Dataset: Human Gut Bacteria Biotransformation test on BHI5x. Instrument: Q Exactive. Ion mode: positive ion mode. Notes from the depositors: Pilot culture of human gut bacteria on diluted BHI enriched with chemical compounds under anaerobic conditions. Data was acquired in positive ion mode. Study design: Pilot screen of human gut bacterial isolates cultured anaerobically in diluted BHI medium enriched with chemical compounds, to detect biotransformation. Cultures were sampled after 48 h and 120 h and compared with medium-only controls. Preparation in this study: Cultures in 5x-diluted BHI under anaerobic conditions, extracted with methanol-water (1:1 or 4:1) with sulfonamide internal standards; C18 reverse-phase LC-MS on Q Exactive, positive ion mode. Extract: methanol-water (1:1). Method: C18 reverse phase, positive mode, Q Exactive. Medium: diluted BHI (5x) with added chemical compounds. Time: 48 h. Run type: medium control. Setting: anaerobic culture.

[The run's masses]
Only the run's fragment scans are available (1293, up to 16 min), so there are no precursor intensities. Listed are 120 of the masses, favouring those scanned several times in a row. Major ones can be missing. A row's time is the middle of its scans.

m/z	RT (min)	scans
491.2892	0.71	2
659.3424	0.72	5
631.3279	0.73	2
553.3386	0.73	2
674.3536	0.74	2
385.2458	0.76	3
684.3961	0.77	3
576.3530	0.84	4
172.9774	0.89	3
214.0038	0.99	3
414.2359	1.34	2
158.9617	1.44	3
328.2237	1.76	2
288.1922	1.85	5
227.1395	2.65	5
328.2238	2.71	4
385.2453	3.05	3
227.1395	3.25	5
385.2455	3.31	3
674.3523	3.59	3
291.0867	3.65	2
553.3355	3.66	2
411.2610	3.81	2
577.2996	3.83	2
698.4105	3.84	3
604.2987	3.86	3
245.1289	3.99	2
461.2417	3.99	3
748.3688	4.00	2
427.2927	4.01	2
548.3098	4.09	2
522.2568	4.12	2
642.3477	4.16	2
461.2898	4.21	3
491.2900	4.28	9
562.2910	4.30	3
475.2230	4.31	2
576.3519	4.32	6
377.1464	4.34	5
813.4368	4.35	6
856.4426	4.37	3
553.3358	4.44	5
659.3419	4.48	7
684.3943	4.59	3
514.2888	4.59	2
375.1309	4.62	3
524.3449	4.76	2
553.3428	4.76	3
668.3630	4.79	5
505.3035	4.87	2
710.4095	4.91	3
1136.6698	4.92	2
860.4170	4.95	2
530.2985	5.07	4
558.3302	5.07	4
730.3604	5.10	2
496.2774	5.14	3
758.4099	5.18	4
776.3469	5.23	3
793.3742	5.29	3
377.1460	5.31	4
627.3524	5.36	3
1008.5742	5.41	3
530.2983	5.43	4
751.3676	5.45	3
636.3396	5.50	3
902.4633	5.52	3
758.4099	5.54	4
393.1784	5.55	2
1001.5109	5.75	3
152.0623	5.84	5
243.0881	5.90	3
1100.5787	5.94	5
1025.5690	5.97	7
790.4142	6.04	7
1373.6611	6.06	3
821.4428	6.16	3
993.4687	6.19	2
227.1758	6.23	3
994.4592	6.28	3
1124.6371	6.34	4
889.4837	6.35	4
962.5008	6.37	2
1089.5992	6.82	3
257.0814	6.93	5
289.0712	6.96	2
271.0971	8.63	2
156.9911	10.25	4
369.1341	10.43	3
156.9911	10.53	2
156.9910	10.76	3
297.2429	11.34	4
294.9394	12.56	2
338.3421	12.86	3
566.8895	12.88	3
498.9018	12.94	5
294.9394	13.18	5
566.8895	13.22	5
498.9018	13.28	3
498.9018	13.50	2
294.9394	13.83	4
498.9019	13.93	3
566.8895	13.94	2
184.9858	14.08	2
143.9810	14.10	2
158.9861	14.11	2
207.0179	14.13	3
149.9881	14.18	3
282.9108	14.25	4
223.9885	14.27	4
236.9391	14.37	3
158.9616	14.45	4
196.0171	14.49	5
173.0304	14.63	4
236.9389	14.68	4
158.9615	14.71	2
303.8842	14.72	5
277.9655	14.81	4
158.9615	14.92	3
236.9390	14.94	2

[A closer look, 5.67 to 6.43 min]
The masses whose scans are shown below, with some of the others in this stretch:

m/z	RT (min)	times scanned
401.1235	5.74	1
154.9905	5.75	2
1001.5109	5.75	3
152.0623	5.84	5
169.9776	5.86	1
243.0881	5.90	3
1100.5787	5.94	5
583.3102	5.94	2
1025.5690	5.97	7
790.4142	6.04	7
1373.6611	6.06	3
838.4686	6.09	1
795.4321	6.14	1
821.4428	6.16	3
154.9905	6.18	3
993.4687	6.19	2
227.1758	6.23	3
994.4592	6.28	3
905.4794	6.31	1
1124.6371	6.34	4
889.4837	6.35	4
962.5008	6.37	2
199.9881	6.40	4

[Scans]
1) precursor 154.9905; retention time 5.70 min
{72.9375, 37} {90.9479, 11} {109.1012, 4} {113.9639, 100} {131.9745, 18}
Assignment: Reads as inorganic or metal-containing ion.

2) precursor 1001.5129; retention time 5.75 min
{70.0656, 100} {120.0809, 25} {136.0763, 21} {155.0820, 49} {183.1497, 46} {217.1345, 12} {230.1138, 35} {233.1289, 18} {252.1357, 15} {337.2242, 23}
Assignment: [M+H]+ of C50H68N10O12; a weak lead is CCC(C)C(NC(=O)C1CCCN1C(=O)CNC(=O)C1CCCN1C(=O)C(Cc1ccccc1)NC(=O)C1CCCN1C(=O)C(N)Cc1ccc(O)cc1)C(=O)N1CCCC1C(=O)NC(CC(N)=O)C(=O)O or something close to it.
Peak formulas, by exact mass:
- 70.0656 C4H8N+
- 120.0809 C8H10N+
- 136.0763 C8H10NO+
- 155.0820 C7H11N2O2+
- 183.1497 C10H19N2O+
- 217.1345 C13H17N2O+
- 230.1138 C9H16N3O4+
- 233.1289 C13H17N2O2+
- 337.2242 C17H29N4O3+
Ranked candidates for C50H68N10O12 [M+H]+:
- CCC(C)C(NC(=O)C1CCCN1C(=O)CNC(=O)C1CCCN1C(=O)C(Cc1ccccc1)NC(=O)C1CCCN1C(=O)C(N)Cc1ccc(O)cc1)C(=O)N1CCCC1C(=O)NC(CC(N)=O)C(=O)O, p=0.41
- none of these, p=0.59

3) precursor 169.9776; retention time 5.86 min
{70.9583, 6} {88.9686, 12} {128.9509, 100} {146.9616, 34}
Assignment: Reads as inorganic or metal-containing ion.

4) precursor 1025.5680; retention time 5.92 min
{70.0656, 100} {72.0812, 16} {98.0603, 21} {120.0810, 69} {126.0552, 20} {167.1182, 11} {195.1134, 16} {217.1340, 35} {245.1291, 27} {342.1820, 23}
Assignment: Tentative composition C50H77N10O13+.
Peak formulas, by exact mass:
- 70.0656 C4H8N+
- 72.0812 C4H10N+
- 98.0603 C5H8NO+
- 120.0810 C8H10N+
- 126.0552 C6H8NO2+
- 167.1182 C9H15N2O+
- 195.1134 C10H15N2O2+
- 217.1340 C13H17N2O+
- 245.1291 C14H17N2O2+
- 342.1820 C19H24N3O3+

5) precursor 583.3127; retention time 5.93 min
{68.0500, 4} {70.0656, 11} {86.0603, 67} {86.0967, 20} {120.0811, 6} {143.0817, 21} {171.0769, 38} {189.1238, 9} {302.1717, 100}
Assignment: No annotation.

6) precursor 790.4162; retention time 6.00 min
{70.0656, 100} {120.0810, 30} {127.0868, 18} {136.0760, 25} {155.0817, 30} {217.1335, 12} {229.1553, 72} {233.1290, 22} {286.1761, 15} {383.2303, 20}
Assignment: [M+H]+ of C41H55N7O9; a weak lead is CCC(C)C(NC(=O)C1CCCN1C(=O)CNC(=O)C1CCCN1C(=O)C(Cc1ccccc1)NC(=O)C1CCCN1C(=O)C(N)Cc1ccc(O)cc1)C(=O)O or something close to it.
Peak formulas, by exact mass:
- 70.0656 C4H8N+
- 120.0810 C8H10N+
- 127.0868 C6H11N2O+
- 136.0760 C8H10NO+
- 155.0817 C7H11N2O2+
- 217.1335 C13H17N2O+
- 229.1553 C11H21N2O3+
- 233.1290 C13H17N2O2+
- 286.1761 C13H24N3O4+
- 383.2303 C18H31N4O5+

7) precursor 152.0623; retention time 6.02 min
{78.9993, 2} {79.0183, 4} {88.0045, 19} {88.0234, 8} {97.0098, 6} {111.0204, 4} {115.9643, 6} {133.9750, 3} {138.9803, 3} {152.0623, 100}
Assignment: Unknown.

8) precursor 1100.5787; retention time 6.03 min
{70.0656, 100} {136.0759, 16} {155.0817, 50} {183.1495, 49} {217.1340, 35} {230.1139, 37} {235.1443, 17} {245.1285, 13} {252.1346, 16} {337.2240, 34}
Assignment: [M+H]+ of C55H77N11O13; a weak lead is CCC(C)C(NC(=O)C1CCCN1C(=O)CNC(=O)C1CCCN1C(=O)C(Cc1ccccc1)NC(=O)C1CCCN1C(=O)C(Cc1ccc(O)cc1)NC(=O)C(N)C(C)C)C(=O)N1CCCC1C(=O)NC(CC(N)=O)C(=O)O or something close to it. Class: Carboxylic acids and derivatives.
Peak formulas, by exact mass:
- 70.0656 C4H8N+
- 136.0759 C8H10NO+
- 155.0817 C7H11N2O2+
- 183.1495 C10H19N2O+
- 217.1340 C13H17N2O+
- 230.1139 C9H16N3O4+
- 235.1443 C13H19N2O2+
- 245.1285 C14H17N2O2+
- 252.1346 C12H18N3O3+
- 337.2240 C17H29N4O3+

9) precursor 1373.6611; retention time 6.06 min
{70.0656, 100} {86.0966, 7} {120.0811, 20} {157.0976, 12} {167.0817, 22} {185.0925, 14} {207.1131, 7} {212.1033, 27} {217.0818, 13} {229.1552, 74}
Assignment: Unassigned.

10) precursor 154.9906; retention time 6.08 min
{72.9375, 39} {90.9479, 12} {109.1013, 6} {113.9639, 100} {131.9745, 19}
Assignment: Reads as inorganic or metal-containing ion.

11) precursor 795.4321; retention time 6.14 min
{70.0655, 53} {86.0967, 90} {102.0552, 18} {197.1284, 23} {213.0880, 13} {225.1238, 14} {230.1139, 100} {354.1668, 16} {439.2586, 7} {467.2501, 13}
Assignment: No confident match or formula.

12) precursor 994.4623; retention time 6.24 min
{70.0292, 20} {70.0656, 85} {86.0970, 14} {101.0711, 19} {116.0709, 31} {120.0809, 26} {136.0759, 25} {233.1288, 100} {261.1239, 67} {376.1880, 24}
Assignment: Unknown.

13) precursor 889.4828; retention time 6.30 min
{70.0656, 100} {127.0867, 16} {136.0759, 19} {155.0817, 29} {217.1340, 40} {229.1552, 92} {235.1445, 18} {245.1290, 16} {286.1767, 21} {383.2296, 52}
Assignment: [M+H]+ of C46H64N8O10; a weak lead is CCC(C)C(NC(=O)C1CCCN1C(=O)CNC(=O)C1CCCN1C(=O)C(Cc1ccccc1)NC(=O)C1CCCN1C(=O)C(Cc1ccc(O)cc1)NC(=O)C(N)C(C)C)C(=O)O or something close to it. Class: Carboxylic acids and derivatives.
Peak formulas, by exact mass:
- 70.0656 C4H8N+
- 127.0867 C6H11N2O+
- 136.0759 C8H10NO+
- 155.0817 C7H11N2O2+
- 217.1340 C13H17N2O+
- 229.1552 C11H21N2O3+
- 235.1445 C13H19N2O2+
- 245.1290 C14H17N2O2+
- 286.1767 C13H24N3O4+
- 383.2296 C18H31N4O5+
Ranked candidates for C46H64N8O10 [M+H]+:
- CCC(C)C(NC(=O)C1CCCN1C(=O)CNC(=O)C1CCCN1C(=O)C(Cc1ccccc1)NC(=O)C1CCCN1C(=O)C(Cc1ccc(O)cc1)NC(=O)C(N)C(C)C)C(=O)O, p=0.23
- CCC(C)C(NC(=O)C1CCCN1C(=O)CNC(=O)C1CCCN1C(=O)C(Cc1ccccc1)NC(=O)C1CCCN1C(=O)C(NC(=O)C(N)Cc1ccc(O)cc1)C(C)C)C(=O)O (in silico), p=0.03
- none of these, p=0.74

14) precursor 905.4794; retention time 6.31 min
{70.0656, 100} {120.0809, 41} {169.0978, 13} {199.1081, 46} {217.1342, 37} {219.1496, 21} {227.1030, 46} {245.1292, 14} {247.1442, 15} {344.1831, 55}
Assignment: [M+H]+ of C46H64N8O11; probably CC(NC(=O)C(NC(=O)C(N)Cc1ccccc1)C(C)C)C(=O)N1CCCC1C(=O)NC(Cc1ccccc1)C(=O)N1CCCC1C(=O)NC(CCC(=O)O)C(=O)NC(C(=O)O)C(C)C or a near isomer.
Peak formulas, by exact mass:
- 70.0656 C4H8N+
- 120.0809 C8H10N+
- 169.0978 C8H13N2O2+
- 199.1081 C9H15N2O3+
- 217.1342 C13H17N2O+
- 219.1496 C13H19N2O+
- 227.1030 C10H15N2O4+
- 245.1292 C14H17N2O2+
- 247.1442 C14H19N2O2+

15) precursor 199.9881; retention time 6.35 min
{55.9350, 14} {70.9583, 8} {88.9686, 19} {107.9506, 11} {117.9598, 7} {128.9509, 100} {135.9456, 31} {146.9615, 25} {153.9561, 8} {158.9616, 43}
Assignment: Reads as inorganic or metal-containing ion.

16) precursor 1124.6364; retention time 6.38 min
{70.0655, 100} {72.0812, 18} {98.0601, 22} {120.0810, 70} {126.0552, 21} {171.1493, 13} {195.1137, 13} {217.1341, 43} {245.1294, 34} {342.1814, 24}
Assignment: Not annotated.

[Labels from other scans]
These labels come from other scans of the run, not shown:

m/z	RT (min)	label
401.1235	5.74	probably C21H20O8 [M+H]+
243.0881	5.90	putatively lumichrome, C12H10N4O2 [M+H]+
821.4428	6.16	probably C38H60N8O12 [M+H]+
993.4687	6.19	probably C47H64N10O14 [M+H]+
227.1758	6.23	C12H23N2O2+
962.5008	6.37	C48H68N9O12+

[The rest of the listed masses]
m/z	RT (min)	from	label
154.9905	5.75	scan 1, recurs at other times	probably an inorganic or metal-containing ion (perhaps background, or a peak's tail)
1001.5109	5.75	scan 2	tentatively CCC(C)C(NC(=O)C1CCCN1C(=O)CNC(=O)C1CCCN1C(=O)C(Cc1ccccc1)NC(=O)C1CCCN1C(=O)C(N)Cc1ccc(O)cc1)C(=O)N1CCCC1C(=O)NC(CC(N)=O)C(=O)O or an isomer, C50H68N10O12 [M+H]+
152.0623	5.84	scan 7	no label
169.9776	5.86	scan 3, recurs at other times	probably an inorganic or metal-containing ion (perhaps background, or a peak's tail)
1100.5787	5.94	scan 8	tentatively CCC(C)C(NC(=O)C1CCCN1C(=O)CNC(=O)C1CCCN1C(=O)C(Cc1ccccc1)NC(=O)C1CCCN1C(=O)C(Cc1ccc(O)cc1)NC(=O)C(N)C(C)C)C(=O)N1CCCC1C(=O)NC(CC(N)=O)C(=O)O or an isomer, C55H77N11O13 [M+H]+
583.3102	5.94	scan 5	no label
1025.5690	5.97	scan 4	tentatively C50H77N10O13+
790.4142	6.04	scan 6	tentatively CCC(C)C(NC(=O)C1CCCN1C(=O)CNC(=O)C1CCCN1C(=O)C(Cc1ccccc1)NC(=O)C1CCCN1C(=O)C(N)Cc1ccc(O)cc1)C(=O)O or an isomer, C41H55N7O9 [M+H]+
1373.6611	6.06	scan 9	no label
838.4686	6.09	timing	probably [M+NH4]+ of the molecule that gives 821.4428 (C38H60N8O12)
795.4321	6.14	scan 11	no label
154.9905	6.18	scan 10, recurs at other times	probably an inorganic or metal-containing ion (perhaps background, or a peak's tail)
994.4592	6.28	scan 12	no label
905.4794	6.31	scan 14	likely CC(NC(=O)C(NC(=O)C(N)Cc1ccccc1)C(C)C)C(=O)N1CCCC1C(=O)NC(Cc1ccccc1)C(=O)N1CCCC1C(=O)NC(CCC(=O)O)C(=O)NC(C(=O)O)C(C)C or an isomer, C46H64N8O11 [M+H]+
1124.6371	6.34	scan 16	no label
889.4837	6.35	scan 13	tentatively CCC(C)C(NC(=O)C1CCCN1C(=O)CNC(=O)C1CCCN1C(=O)C(Cc1ccccc1)NC(=O)C1CCCN1C(=O)C(Cc1ccc(O)cc1)NC(=O)C(N)C(C)C)C(=O)O or an isomer, C46H64N8O10 [M+H]+
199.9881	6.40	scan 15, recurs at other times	probably an inorganic or metal-containing ion (perhaps background, or a peak's tail)

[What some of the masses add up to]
- At 6.16 min, 2 masses probably come from one molecule, C38H60N8O12: 821.4428 [M+H]+ and 838.4686 [M+NH4]+.